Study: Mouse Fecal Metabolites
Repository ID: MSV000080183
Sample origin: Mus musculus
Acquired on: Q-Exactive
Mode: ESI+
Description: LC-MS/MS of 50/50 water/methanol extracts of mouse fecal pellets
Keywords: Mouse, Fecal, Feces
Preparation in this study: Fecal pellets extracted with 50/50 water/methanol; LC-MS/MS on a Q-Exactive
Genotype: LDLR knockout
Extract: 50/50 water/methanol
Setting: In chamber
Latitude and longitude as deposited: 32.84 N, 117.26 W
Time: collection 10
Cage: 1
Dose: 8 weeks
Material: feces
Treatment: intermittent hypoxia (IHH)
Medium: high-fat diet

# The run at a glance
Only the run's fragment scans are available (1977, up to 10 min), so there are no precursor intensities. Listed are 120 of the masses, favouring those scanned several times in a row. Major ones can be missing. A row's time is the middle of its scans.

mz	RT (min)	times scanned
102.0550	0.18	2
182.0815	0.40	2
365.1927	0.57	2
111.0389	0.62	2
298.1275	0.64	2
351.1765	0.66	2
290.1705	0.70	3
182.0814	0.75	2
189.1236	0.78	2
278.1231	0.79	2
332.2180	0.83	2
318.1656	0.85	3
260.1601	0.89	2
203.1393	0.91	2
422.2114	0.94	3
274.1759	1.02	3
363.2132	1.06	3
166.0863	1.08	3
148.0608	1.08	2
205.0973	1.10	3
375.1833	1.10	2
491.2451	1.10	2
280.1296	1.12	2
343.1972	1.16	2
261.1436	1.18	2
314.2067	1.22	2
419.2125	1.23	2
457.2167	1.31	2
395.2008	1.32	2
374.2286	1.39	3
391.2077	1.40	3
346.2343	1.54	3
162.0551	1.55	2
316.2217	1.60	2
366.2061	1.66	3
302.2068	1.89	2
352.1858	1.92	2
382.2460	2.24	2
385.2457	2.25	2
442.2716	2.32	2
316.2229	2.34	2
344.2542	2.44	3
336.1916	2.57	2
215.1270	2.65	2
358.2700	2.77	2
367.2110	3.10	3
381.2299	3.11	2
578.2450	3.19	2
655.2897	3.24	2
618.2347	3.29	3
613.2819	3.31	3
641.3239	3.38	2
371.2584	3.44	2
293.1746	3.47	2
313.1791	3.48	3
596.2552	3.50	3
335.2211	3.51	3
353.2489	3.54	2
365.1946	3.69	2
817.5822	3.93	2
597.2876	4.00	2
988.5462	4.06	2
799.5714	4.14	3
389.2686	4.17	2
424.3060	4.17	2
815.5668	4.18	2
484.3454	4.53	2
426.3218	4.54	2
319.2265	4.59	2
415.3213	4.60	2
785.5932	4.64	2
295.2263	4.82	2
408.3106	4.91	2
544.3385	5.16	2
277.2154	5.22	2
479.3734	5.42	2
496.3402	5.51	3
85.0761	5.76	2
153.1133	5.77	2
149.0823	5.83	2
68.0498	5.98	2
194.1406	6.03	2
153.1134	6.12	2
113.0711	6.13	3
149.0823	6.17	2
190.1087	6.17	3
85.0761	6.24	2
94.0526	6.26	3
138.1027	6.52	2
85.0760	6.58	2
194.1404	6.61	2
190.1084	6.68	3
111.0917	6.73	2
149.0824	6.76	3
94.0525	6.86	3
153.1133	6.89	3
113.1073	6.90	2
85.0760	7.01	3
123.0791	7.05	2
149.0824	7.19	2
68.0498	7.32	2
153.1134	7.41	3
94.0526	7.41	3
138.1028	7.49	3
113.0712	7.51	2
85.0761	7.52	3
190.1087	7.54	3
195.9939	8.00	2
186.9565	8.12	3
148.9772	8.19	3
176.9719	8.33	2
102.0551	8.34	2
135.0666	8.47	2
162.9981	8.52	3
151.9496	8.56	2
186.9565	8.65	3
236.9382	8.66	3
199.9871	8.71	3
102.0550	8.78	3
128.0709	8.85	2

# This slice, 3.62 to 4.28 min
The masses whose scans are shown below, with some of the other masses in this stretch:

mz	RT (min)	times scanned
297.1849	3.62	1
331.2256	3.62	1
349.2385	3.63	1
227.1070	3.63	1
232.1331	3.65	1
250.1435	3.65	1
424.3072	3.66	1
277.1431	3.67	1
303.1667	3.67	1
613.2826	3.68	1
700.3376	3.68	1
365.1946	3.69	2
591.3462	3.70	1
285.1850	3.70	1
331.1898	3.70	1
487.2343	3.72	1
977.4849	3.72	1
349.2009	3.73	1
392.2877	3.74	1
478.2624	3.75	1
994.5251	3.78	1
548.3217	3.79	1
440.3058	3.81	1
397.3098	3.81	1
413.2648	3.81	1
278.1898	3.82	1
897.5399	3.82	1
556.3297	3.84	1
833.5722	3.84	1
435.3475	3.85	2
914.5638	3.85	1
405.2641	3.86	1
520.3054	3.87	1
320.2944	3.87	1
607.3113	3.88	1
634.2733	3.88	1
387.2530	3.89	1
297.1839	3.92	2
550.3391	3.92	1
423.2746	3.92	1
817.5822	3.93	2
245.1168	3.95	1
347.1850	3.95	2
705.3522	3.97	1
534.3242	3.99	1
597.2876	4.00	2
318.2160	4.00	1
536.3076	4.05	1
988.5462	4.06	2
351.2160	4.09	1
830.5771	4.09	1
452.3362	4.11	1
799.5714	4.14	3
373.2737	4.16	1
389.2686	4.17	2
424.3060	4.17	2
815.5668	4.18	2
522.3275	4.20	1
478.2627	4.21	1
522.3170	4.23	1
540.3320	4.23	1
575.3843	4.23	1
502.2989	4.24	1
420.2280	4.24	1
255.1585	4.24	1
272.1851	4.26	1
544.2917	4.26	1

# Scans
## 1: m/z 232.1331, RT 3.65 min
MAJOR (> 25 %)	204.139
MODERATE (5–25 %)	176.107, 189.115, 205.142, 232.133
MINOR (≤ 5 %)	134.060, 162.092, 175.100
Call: Composition C14H18NO2+; not identified further. Confidence 1.00.
Peak assignments:
  134.060 = C8H8NO+ (C6H10O lost)
  176.107 = C11H14NO+ (C3H4O lost)
  204.139 = C13H18NO+ (CO lost)
  232.133 = precursor

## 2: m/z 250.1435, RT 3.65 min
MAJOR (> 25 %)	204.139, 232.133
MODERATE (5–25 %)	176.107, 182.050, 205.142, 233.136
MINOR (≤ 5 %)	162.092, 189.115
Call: Composition C14H20NO3+; not identified further. Confidence 1.00.
Peak assignments:
  176.107 = C11H14NO+ (C3H6O2 lost)
  204.139 = C13H18NO+ (CH2O2 lost)
  232.133 = C14H18NO2+ (H2O lost)

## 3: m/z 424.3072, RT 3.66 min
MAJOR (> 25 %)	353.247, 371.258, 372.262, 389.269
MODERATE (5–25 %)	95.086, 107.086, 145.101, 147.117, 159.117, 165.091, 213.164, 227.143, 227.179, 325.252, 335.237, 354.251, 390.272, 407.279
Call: [M+NH4]+ of C24H38O5; probably 3-alpha-7-beta-12-keto, CC(CCC(=O)O)C1CCC2C3C(O)CC4CC(O)CCC4(C)C3CC(=O)C12C or a near isomer. Confidence 0.85. Likely class: Steroids and steroid derivatives.
Candidates for C24H38O5 [M+NH4]+, with the chance of each:
  3-alpha-7-beta-12-keto, CC(CCC(=O)O)C1CCC2C3C(O)CC4CC(O)CCC4(C)C3CC(=O)C12C, p=0.47
  CC(CCC(=O)O)C1CCC2C3C(=O)C(O)C4CC(O)CCC4(C)C3CCC12C, p=0.05
  3alpha,12beta-Dihydroxy-11-oxo-5beta-cholan-24-oic Acid, CC(CCC(=O)O)C1CCC2C3CCC4CC(O)CCC4(C)C3C(=O)C(O)C12C, p=0.04
  CC(CCC(=O)O)C1CCC2C3OC(=O)CC4CC(O)CCC4(C)C3CCC12C, p=0.03
  CC(CCC(=O)O)C1CC(=O)C2C3CCC4CC(O)CCC4(C)C3CC(O)C12C, p=0.03
  none of these, p=0.38
Peak assignments:
  95.086 = C7H11+
  107.086 = C8H11+
  145.101 = C11H13+
  147.117 = C11H15+
  159.117 = C12H15+
  165.091 = C10H13O2+
  213.164 = C16H21+
  227.143 = C16H19O+
  227.179 = C17H23+
  325.252 = C23H33O+
  335.237 = C24H31O+
  353.247 = C24H33O2+
  371.258 = C24H35O3+ (2 H2O + NH3 lost)
  389.269 = C24H37O4+ (H2O + NH3 lost)
  407.279 = C24H39O5+ (NH3 lost)

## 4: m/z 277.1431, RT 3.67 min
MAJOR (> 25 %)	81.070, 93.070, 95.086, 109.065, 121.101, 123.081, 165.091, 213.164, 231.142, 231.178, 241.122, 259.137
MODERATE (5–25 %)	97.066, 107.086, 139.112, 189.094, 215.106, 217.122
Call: Mass differences fit 2 H2O to 241.122, C2H4O2 to 217.122. Fragments with one fitting formula: 139.112 C9H15O+, 123.081 C8H11O+, 121.101 C9H13+, 109.065 C7H9O+, 107.086 C8H11+, 95.086 C7H11+, 93.070 C7H9+, 81.070 C6H9+. No confident formula. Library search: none.

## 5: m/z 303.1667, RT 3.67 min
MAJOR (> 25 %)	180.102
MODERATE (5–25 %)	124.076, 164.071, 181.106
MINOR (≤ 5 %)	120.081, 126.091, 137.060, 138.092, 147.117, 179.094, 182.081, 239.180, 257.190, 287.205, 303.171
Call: Tentative formulas, best first: C12H23N4O5+, score 0.67. The first would be C12H22N4O5 as [M+H]+. Under C12H23N4O5+: fragment formulas: 182.081 C9H12NO3+, 180.102 C10H14NO2+, 164.071 C9H10NO2+, 124.076 C7H10NO+. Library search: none.

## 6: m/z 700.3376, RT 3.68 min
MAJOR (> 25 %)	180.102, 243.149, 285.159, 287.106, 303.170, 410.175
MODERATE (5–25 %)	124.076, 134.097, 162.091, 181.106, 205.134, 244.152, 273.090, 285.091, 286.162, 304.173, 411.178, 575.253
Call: C35H50N5O8S+; most likely C35H49N5O8S as [M+H]+. No structure assigned. Confidence 0.93. Likely class: Tetrapyrroles and derivatives.
Candidates for C35H49N5O8S [M+H]+, with the chance of each:
  CCC1=C(C)C(Cc2[nH]c(Cc3[nH]c(CC4NC(=O)C(C)=C4CC)c(C)c3CCC(=O)O)c(CCC(=O)NCCS(=O)(=O)O)c2C)NC1=O (in silico), p=0.06
  CCC1=C(C)C(Cc2[nH]c(Cc3[nH]c(CC4NC(=O)C(C)=C4CC)c(C)c3CCC(=O)NCCS(=O)(=O)O)c(CCC(=O)O)c2C)NC1=O (in silico), p=0.05
  none of these, p=0.89
Peak assignments:
  124.076 = C7H10NO+
  134.097 = C9H12N+
  162.091 = C10H12NO+
  180.102 = C10H14NO2+
  205.134 = C12H17N2O+
  243.149 = C15H19N2O+
  303.170 = C17H23N2O3+
  410.175 = C19H28N3O5S+
  575.253 = C28H39N4O7S+ (C7H11NO lost)

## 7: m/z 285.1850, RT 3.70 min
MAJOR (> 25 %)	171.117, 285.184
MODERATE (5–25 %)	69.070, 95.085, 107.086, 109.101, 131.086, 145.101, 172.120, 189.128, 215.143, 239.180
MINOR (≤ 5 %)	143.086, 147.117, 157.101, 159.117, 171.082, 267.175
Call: Composition C19H25O2+; not identified further. Confidence 0.99.
Peak assignments:
  69.070 = C5H9+
  95.085 = C7H11+ (C12H14O2 lost)
  107.086 = C8H11+ (C11H14O2 lost)
  109.101 = C8H13+ (C11H12O2 lost)
  131.086 = C10H11+ (C9H14O2 lost)
  143.086 = C11H11+ (C8H14O2 lost)
  145.101 = C11H13+ (C8H12O2 lost)
  147.117 = C11H15+ (C8H10O2 lost)
  157.101 = C12H13+ (C7H12O2 lost)
  159.117 = C12H15+ (C7H10O2 lost)
  171.117 = C13H15+ (C6H10O2 lost)
  189.128 = C13H17O+ (C6H8O lost)
  215.143 = C15H19O+ (C4H6O lost)
  239.180 = C18H23+ (CH2O2 lost)
  267.175 = C19H23O+ (H2O lost)
  285.184 = precursor

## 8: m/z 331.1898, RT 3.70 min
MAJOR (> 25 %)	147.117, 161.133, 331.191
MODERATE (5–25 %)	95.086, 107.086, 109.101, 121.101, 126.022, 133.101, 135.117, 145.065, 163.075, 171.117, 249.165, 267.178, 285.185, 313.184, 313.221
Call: Composition C20H27O4+; not identified further. Confidence 1.00.
Peak assignments:
  95.086 = C7H11+
  107.086 = C8H11+
  109.101 = C8H13+
  121.101 = C9H13+
  133.101 = C10H13+ (C10H14O4 lost)
  135.117 = C10H15+ (C10H12O4 lost)
  145.065 = C10H9O+ (C10H18O3 lost)
  147.117 = C11H15+ (C9H12O4 lost)
  161.133 = C12H17+ (C8H10O4 lost)
  163.075 = C10H11O2+ (C10H16O2 lost)
  171.117 = C13H15+ (C7H12O4 lost)
  249.165 = C19H21+
  285.185 = C19H25O2+ (CH2O2 lost)
  331.191 = precursor

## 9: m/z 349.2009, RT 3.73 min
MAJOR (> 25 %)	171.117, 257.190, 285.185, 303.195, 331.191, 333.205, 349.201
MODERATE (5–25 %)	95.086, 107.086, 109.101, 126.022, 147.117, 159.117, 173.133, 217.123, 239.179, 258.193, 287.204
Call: Composition C20H29O5+; not identified further. Confidence 1.00.
Peak assignments:
  95.086 = C7H11+
  107.086 = C8H11+
  109.101 = C8H13+
  147.117 = C11H15+
  159.117 = C12H15+ (C8H14O5 lost)
  171.117 = C13H15+ (C7H14O5 lost)
  173.133 = C13H17+ (C7H12O5 lost)
  217.123 = C14H17O2+ (C6H12O3 lost)
  239.179 = C18H23+ (C2H6O5 lost)
  257.190 = C18H25O+ (C2H4O4 lost)
  285.185 = C19H25O2+ (CH2O2 + H2O lost)
  303.195 = C19H27O3+ (CH2O2 lost)
  331.191 = C20H27O4+ (H2O lost)
  349.201 = precursor

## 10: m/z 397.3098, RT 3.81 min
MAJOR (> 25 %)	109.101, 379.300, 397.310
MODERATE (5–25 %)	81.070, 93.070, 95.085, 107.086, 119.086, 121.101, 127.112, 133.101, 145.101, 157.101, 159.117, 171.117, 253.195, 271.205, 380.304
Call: Composition C27H41O2+; not identified further. Confidence 1.00. Likely class: Steroids and steroid derivatives.
Peak assignments:
  81.070 = C6H9+
  93.070 = C7H9+
  95.085 = C7H11+
  107.086 = C8H11+
  109.101 = C8H13+
  119.086 = C9H11+
  121.101 = C9H13+
  127.112 = C8H15O+
  133.101 = C10H13+
  145.101 = C11H13+
  157.101 = C12H13+
  159.117 = C12H15+
  171.117 = C13H15+
  253.195 = C19H25+ (C8H16O2 lost)
  271.205 = C19H27O+ (C8H14O lost)
  379.300 = C27H39O+ (H2O lost)
  397.310 = precursor

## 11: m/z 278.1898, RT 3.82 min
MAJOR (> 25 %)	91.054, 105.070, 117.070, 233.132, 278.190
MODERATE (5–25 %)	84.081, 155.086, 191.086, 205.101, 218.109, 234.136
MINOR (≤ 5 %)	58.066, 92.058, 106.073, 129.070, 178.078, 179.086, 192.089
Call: Neutral formula C20H23N ([M+H]+); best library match Amitriptyline, SMILES CN(C)CCC=C1c2ccccc2CCc2ccccc21. Stereochemistry is not determined. Belongs to Benzenoids > Dibenzocycloheptenes.
Peak assignments:
  58.066 = C3H8N+ dimethyliminium
  84.081 = C5H10N+ (C15H14 lost)
  91.054 = C7H7+ benzyl/tropylium
  105.070 = C8H9+ (C12H15N lost)
  117.070 = C9H9+ (C11H15N lost)
  129.070 = C10H9+ (C10H15N lost)
  155.086 = C12H11+ (C8H13N lost)
  179.086 = C14H11+ (C6H13N lost)
  191.086 = C15H11+ (C5H13N lost)
  205.101 = C16H13+ (C4H11N lost)
  218.109 = C17H14+•
  233.132 = C18H17+ (C2H7N lost)
  278.190 = precursor

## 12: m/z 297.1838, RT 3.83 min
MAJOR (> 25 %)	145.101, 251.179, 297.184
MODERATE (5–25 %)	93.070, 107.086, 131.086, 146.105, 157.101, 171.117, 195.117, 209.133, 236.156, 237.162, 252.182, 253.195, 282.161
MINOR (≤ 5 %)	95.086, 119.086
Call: Composition C20H25O2+; not identified further. Confidence 1.00. Likely class: Prenol lipids.
Peak assignments:
  93.070 = C7H9+
  95.086 = C7H11+
  107.086 = C8H11+ (C12H14O2 lost)
  119.086 = C9H11+ (C11H14O2 lost)
  131.086 = C10H11+ (C10H14O2 lost)
  145.101 = C11H13+ (C9H12O2 lost)
  157.101 = C12H13+ (C8H12O2 lost)
  171.117 = C13H15+ (C7H10O2 lost)
  195.117 = C15H15+ (C5H10O2 lost)
  209.133 = C16H17+ (C4H8O2 lost)
  236.156 = C18H20+•
  251.179 = C19H23+ (CH2O2 lost)
  253.195 = C19H25+ (CO2 lost)
  282.161 = C19H22O2+•
  297.184 = precursor

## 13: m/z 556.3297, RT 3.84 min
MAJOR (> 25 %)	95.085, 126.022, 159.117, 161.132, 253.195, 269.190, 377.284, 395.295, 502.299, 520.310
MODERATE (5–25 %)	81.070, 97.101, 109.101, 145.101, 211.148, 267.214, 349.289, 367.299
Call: C29H50NO7S+; most likely C29H49NO7S as [M+H]+. No structure assigned. Confidence 0.85. Likely class: Steroids and steroid derivatives.
Peak assignments:
  81.070 = C6H9+
  95.085 = C7H11+
  97.101 = C7H13+
  109.101 = C8H13+
  126.022 = C2H8NO3S+
  145.101 = C11H13+
  159.117 = C12H15+
  161.132 = C12H17+
  211.148 = C16H19+
  253.195 = C19H25+
  267.214 = C17H31S+
  269.190 = C19H25O+
  349.289 = C26H37+
  367.299 = C26H39O+
  377.284 = C27H37O+
  395.295 = C27H39O2+
  502.299 = C29H44NO4S+ (3 H2O lost)
  520.310 = C29H46NO5S+ (2 H2O lost)

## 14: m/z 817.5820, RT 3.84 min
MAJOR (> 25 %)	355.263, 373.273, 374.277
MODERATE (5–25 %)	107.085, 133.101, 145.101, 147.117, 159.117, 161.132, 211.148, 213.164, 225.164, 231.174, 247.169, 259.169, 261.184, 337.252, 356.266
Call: Composition C48H81O10+; not identified further. Confidence 1.00. Likely class: Steroids and steroid derivatives.
Peak assignments:
  107.085 = C8H11+
  133.101 = C10H13+
  145.101 = C11H13+
  147.117 = C11H15+
  159.117 = C12H15+
  161.132 = C12H17+
  211.148 = C16H19+
  213.164 = C16H21+
  225.164 = C17H21+
  231.174 = C16H23O+
  247.169 = C16H23O2+
  259.169 = C17H23O2+
  261.184 = C17H25O2+
  337.252 = C24H33O+
  355.263 = C24H35O2+
  373.273 = C24H37O3+

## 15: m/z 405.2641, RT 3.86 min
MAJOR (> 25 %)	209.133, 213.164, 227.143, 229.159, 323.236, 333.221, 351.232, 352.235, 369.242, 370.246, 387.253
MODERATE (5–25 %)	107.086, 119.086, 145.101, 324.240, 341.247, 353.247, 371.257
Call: Composition C24H37O5+; not identified further. Confidence 1.00. Likely class: Steroids and steroid derivatives.
Peak assignments:
  107.086 = C8H11+
  119.086 = C9H11+
  145.101 = C11H13+
  209.133 = C16H17+
  213.164 = C16H21+ (C8H16O5 lost)
  227.143 = C16H19O+ (C8H18O4 lost)
  229.159 = C16H21O+ (C8H16O4 lost)
  323.236 = C23H31O+
  333.221 = C24H29O+
  341.247 = C23H33O2+ (CH2O2 + H2O lost)
  351.232 = C24H31O2+ (3 H2O lost)
  369.242 = C24H33O3+ (2 H2O lost)
  387.253 = C24H35O4+ (H2O lost)

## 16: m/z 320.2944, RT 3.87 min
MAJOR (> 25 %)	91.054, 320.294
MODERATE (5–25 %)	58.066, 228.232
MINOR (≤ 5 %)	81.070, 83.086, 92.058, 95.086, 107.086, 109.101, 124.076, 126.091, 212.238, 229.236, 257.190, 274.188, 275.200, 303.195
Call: C21H38NO+; most likely C21H38NO as [M]+. No structure assigned. Confidence 0.93. Likely class: Benzene and substituted derivatives.
Candidates for C21H38NO [M]+, with the chance of each:
  benzyl-(12-hydroxydodecyl)-dimethylazanium, C[N+](C)(CCCCCCCCCCCCO)Cc1ccccc1, p=0.49
  benzyl-(11-hydroxydodecyl)-dimethylazanium, CC(O)CCCCCCCCCC[N+](C)(C)Cc1ccccc1, p=0.08
  benzyl-(2-hydroxydodecyl)-dimethylazanium, CCCCCCCCCCC(O)C[N+](C)(C)Cc1ccccc1, p=0.05
  none of these, p=0.38
Peak assignments:
  58.066 = C3H8N+
  91.054 = C7H7+
  124.076 = C7H10NO+ (C14H28 lost)
  228.232 = C14H30NO+ (C7H8 lost)
  320.294 = precursor

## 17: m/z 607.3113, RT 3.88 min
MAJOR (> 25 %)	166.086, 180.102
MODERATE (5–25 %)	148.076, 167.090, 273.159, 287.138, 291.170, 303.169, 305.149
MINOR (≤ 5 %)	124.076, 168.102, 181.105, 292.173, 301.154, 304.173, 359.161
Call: Composition C33H43N4O7+; not identified further. Confidence 0.97. Likely class: Tetrapyrroles and derivatives.
Peak assignments:
  124.076 = C7H10NO+
  148.076 = C9H10NO+
  166.086 = C9H12NO2+
  168.102 = C9H14NO2+
  180.102 = C10H14NO2+
  273.159 = C16H21N2O2+
  287.138 = C16H19N2O3+
  291.170 = C16H23N2O3+
  301.154 = C17H21N2O3+
  303.169 = C17H23N2O3+
  305.149 = C16H21N2O4+

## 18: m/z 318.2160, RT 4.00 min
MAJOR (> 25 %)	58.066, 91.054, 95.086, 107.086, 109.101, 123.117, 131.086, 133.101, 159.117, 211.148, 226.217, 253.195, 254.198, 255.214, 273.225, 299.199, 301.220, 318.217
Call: Ion formula probably C20H29O3+. What was isolated is the M+1 isotope of that ion. Confidence 0.87.

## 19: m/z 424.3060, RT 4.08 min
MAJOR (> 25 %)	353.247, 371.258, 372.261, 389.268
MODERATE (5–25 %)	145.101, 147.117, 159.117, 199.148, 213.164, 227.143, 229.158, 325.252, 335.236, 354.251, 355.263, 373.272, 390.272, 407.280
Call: [M+NH4]+ of C24H38O5; probably 3-alpha-7-beta-12-keto, CC(CCC(=O)O)C1CCC2C3C(O)CC4CC(O)CCC4(C)C3CC(=O)C12C or a near isomer. Confidence 0.84. Likely class: Steroids and steroid derivatives.
Candidates for C24H38O5 [M+NH4]+, with the chance of each:
  3-alpha-7-beta-12-keto, CC(CCC(=O)O)C1CCC2C3C(O)CC4CC(O)CCC4(C)C3CC(=O)C12C, p=0.46
  CC(CCC(=O)O)C1CCC2C3C(=O)C(O)C4CC(O)CCC4(C)C3CCC12C, p=0.05
  3alpha,12beta-Dihydroxy-11-oxo-5beta-cholan-24-oic Acid, CC(CCC(=O)O)C1CCC2C3CCC4CC(O)CCC4(C)C3C(=O)C(O)C12C, p=0.04
  CC(CCC(=O)O)C1CCC2C3OC(=O)CC4CC(O)CCC4(C)C3CCC12C, p=0.03
  CC(CCC(=O)O)C1CC(=O)C2C3CCC4CC(O)CCC4(C)C3CC(O)C12C, p=0.03
  none of these, p=0.39
Peak assignments:
  145.101 = C11H13+
  147.117 = C11H15+
  159.117 = C12H15+
  199.148 = C15H19+
  213.164 = C16H21+
  227.143 = C16H19O+
  229.158 = C16H21O+
  325.252 = C23H33O+
  335.236 = C24H31O+
  353.247 = C24H33O2+
  371.258 = C24H35O3+ (2 H2O + NH3 lost)
  389.268 = C24H37O4+ (H2O + NH3 lost)
  407.280 = C24H39O5+ (NH3 lost)

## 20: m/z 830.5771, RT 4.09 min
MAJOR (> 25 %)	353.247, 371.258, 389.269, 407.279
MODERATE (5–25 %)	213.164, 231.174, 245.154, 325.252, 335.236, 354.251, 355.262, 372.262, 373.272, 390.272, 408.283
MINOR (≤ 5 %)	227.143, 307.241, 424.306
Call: Elutes with scan 19, and the two masses fit one molecule, C24H38O5, as [M+NH4]+ there and [2M+NH4]+ here. Going by this scan only: [2M+NH4]+ of C24H38O5; probably 3-Dehydrocholic acid, CC(CCC(=O)O)C1CCC2C3C(O)CC4CC(=O)CCC4(C)C3CC(O)C12C or a near isomer. Confidence 0.77. Likely class: Steroids and steroid derivatives. This ion alone may not settle the call.
Peak assignments:
  213.164 = C16H21+
  227.143 = C16H19O+
  231.174 = C16H23O+
  245.154 = C16H21O2+
  307.241 = C23H31+
  325.252 = C23H33O+
  335.236 = C24H31O+
  353.247 = C24H33O2+
  355.262 = C24H35O2+
  371.258 = C24H35O3+
  373.272 = C24H37O3+
  389.269 = C24H37O4+
  407.279 = C24H39O5+
  424.306 = C24H42NO5+

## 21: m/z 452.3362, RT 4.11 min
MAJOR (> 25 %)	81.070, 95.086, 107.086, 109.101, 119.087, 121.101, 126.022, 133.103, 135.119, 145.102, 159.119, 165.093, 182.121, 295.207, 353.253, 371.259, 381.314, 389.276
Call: Composition C26H46NO5+; not identified further. This scan alone may not settle the call. Some main peaks are unassigned, so the spectrum may be mixed.

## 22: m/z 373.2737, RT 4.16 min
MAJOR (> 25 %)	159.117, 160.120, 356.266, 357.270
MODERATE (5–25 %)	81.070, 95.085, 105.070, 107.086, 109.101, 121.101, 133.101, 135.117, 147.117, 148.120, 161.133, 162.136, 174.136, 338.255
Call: Ion formula probably C24H37O3+. May be an in-source fragment. Some main peaks are unassigned, so the spectrum may be mixed.

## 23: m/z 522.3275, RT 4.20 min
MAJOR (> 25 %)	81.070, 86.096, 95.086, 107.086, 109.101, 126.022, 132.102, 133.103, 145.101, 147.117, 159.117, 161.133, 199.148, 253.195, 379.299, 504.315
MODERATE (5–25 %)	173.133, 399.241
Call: Fragments with one fitting formula: 173.133 C13H17+, 161.133 C12H17+, 159.117 C12H15+, 147.117 C11H15+, 145.101 C11H13+, 132.102 C6H14NO2+, 109.101 C8H13+, 107.086 C8H11+, 95.086 C7H11+, 86.096 C5H12N+, 81.070 C6H9+. Tentative formulas, best first: C29H48NO5S+, score 0.22. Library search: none.

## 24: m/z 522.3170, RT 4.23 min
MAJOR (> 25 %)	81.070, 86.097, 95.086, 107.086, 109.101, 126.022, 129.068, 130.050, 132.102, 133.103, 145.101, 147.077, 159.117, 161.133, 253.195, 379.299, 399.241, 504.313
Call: Fragments with one fitting formula: 161.133 C12H17+, 159.117 C12H15+, 147.077 C5H11N2O3+, 145.101 C11H13+, 132.102 C6H14NO2+, 130.050 C5H8NO3+, 109.101 C8H13+, 107.086 C8H11+, 95.086 C7H11+, 86.097 C5H12N+, 81.070 C6H9+. Tentative formulas, best first: C27H44N3O7+, score 0.09. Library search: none.

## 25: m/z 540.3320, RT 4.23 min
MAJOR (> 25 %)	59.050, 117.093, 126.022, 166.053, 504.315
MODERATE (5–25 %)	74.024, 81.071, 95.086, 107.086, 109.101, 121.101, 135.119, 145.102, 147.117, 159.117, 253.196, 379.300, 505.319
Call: Ion formula probably C29H50NO6S+. Confidence 0.78. Likely class: Steroids and steroid derivatives.
Peak assignments:
  59.050 = C3H7O+
  74.024 = C2H4NO2+
  81.071 = C6H9+
  95.086 = C7H11+
  107.086 = C8H11+
  109.101 = C8H13+
  121.101 = C9H13+
  126.022 = C2H8NO3S+
  145.102 = C11H13+
  147.117 = C11H15+
  159.117 = C12H15+
  166.053 = C5H12NO3S+
  253.196 = C19H25+
  379.300 = C27H39O+
  504.315 = C29H46NO4S+ (2 H2O lost)

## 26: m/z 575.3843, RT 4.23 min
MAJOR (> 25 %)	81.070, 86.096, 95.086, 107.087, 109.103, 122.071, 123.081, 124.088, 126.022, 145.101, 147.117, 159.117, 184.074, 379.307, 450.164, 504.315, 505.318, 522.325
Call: Fragments with one fitting formula: 159.117 C12H15+, 147.117 C11H15+, 145.101 C11H13+, 123.081 C8H11O+, 95.086 C7H11+, 86.096 C5H12N+, 81.070 C6H9+. No confident formula. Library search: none.

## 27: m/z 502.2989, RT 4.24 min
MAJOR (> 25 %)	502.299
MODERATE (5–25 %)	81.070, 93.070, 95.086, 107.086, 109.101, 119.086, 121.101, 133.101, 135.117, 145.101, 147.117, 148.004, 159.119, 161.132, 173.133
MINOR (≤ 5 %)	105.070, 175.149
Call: Ion formula probably C29H44NO4S+. May be an in-source fragment. Confidence 0.80.
Peak assignments:
  81.070 = C6H9+
  93.070 = C7H9+
  95.086 = C7H11+
  105.070 = C8H9+
  107.086 = C8H11+
  109.101 = C8H13+
  119.086 = C9H11+
  121.101 = C9H13+
  133.101 = C10H13+
  135.117 = C10H15+
  145.101 = C11H13+
  147.117 = C11H15+
  161.132 = C12H17+
  173.133 = C13H17+
  175.149 = C13H19+
  502.299 = precursor

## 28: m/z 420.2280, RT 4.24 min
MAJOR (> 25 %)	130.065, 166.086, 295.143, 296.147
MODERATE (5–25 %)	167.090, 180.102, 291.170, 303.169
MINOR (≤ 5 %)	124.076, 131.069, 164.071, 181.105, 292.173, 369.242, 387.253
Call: Ion formula probably C25H30N3O3+. Confidence 0.61.
Peak assignments:
  130.065 = C9H8N+
  166.086 = C9H12NO2+
  180.102 = C10H14NO2+
  291.170 = C16H23N2O3+ (C9H7N lost)
  295.143 = C18H19N2O2+ (C7H11NO lost)
  303.169 = C17H23N2O3+ (C8H7N lost)

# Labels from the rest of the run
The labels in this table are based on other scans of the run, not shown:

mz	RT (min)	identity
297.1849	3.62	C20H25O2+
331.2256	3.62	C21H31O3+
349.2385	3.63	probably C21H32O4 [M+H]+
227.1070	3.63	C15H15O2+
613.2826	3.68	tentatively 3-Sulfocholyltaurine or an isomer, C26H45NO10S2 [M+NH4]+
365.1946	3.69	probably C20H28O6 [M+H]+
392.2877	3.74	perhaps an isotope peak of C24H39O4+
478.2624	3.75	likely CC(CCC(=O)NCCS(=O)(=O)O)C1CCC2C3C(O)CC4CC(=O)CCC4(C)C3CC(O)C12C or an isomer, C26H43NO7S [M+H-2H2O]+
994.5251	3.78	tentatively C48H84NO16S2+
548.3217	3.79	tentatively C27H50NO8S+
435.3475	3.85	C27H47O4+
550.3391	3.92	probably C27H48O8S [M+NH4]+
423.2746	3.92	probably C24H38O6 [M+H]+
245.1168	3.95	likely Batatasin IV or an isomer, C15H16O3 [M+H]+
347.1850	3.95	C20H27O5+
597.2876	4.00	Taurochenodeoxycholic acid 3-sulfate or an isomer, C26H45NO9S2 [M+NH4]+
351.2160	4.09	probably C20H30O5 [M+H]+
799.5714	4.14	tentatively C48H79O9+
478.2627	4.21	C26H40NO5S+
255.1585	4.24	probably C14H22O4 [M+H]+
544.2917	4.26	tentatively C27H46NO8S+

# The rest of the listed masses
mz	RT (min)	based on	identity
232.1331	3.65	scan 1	C14H18NO2+
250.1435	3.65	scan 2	C14H20NO3+
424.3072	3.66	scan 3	likely 3-alpha-7-beta-12-keto or an isomer, C24H38O5 [M+NH4]+
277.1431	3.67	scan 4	unknown
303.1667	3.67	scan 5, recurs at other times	unknown (perhaps background, or a peak's tail)
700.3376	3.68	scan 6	probably C35H49N5O8S [M+H]+
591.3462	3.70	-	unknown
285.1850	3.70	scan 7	C19H25O2+
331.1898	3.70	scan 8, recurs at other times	C20H27O4+ (perhaps background, or a peak's tail)
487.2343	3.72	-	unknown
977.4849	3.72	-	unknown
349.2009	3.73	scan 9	C20H29O5+
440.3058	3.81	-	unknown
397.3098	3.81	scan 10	C27H41O2+
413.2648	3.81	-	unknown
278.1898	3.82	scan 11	putatively Amitriptyline, C20H23N [M+H]+
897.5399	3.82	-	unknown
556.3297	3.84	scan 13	probably C29H49NO7S [M+H]+
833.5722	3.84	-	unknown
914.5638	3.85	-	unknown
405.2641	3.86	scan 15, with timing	probably [M+H-H2O]+ of the molecule that gives 423.2746 (C24H38O6)
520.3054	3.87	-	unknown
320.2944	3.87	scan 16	probably C21H38NO [M]+
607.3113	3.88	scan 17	C33H43N4O7+
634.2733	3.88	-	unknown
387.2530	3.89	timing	probably [M+H-2H2O]+ of the molecule that gives 423.2746 (C24H38O6)
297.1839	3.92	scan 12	C20H25O2+
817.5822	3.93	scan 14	C48H81O10+
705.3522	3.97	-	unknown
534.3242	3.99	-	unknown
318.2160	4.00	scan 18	perhaps an isotope peak of C20H29O3+
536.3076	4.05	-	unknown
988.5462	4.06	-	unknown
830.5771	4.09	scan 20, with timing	likely 3-Dehydrocholic acid or an isomer, C24H38O5 [2M+NH4]+, though it may just be [2M+NH4]+ of the molecule that gives 424.3060 (likely 3-alpha-7-beta-12-keto or an isomer)
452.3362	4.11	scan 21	probably C26H46NO5+ (the spectrum may be mixed)
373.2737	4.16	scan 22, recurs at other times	tentatively C24H37O3+ (the spectrum may be mixed) (perhaps background, or a peak's tail)
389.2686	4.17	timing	probably [M+H-H2O]+ of the molecule that gives 424.3060 (likely 3-alpha-7-beta-12-keto or an isomer)
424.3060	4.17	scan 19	likely 3-alpha-7-beta-12-keto or an isomer, C24H38O5 [M+NH4]+
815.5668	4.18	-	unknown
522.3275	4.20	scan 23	unknown
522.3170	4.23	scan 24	unknown
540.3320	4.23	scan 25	tentatively C29H50NO6S+
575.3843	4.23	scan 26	unknown
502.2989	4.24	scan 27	tentatively C29H44NO4S+
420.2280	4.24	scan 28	tentatively C25H30N3O3+
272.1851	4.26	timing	probably [M+NH4]+ of the molecule that gives 255.1585 (C14H22O4)

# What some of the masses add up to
- At 3.92 min, 3 masses probably come from one molecule, C24H38O6: 423.2746 [M+H]+, 405.2641 [M+H-H2O]+ and 387.2530 [M+H-2H2O]+.
- At 4.17 min, 2 masses probably come from one molecule, likely 3-alpha-7-beta-12-keto or an isomer (C24H38O5): 424.3060 [M+NH4]+ and 389.2686 [M+H-H2O]+.
- At 4.24 min, 2 masses probably come from one molecule, C14H22O4: 255.1585 [M+H]+ and 272.1851 [M+NH4]+.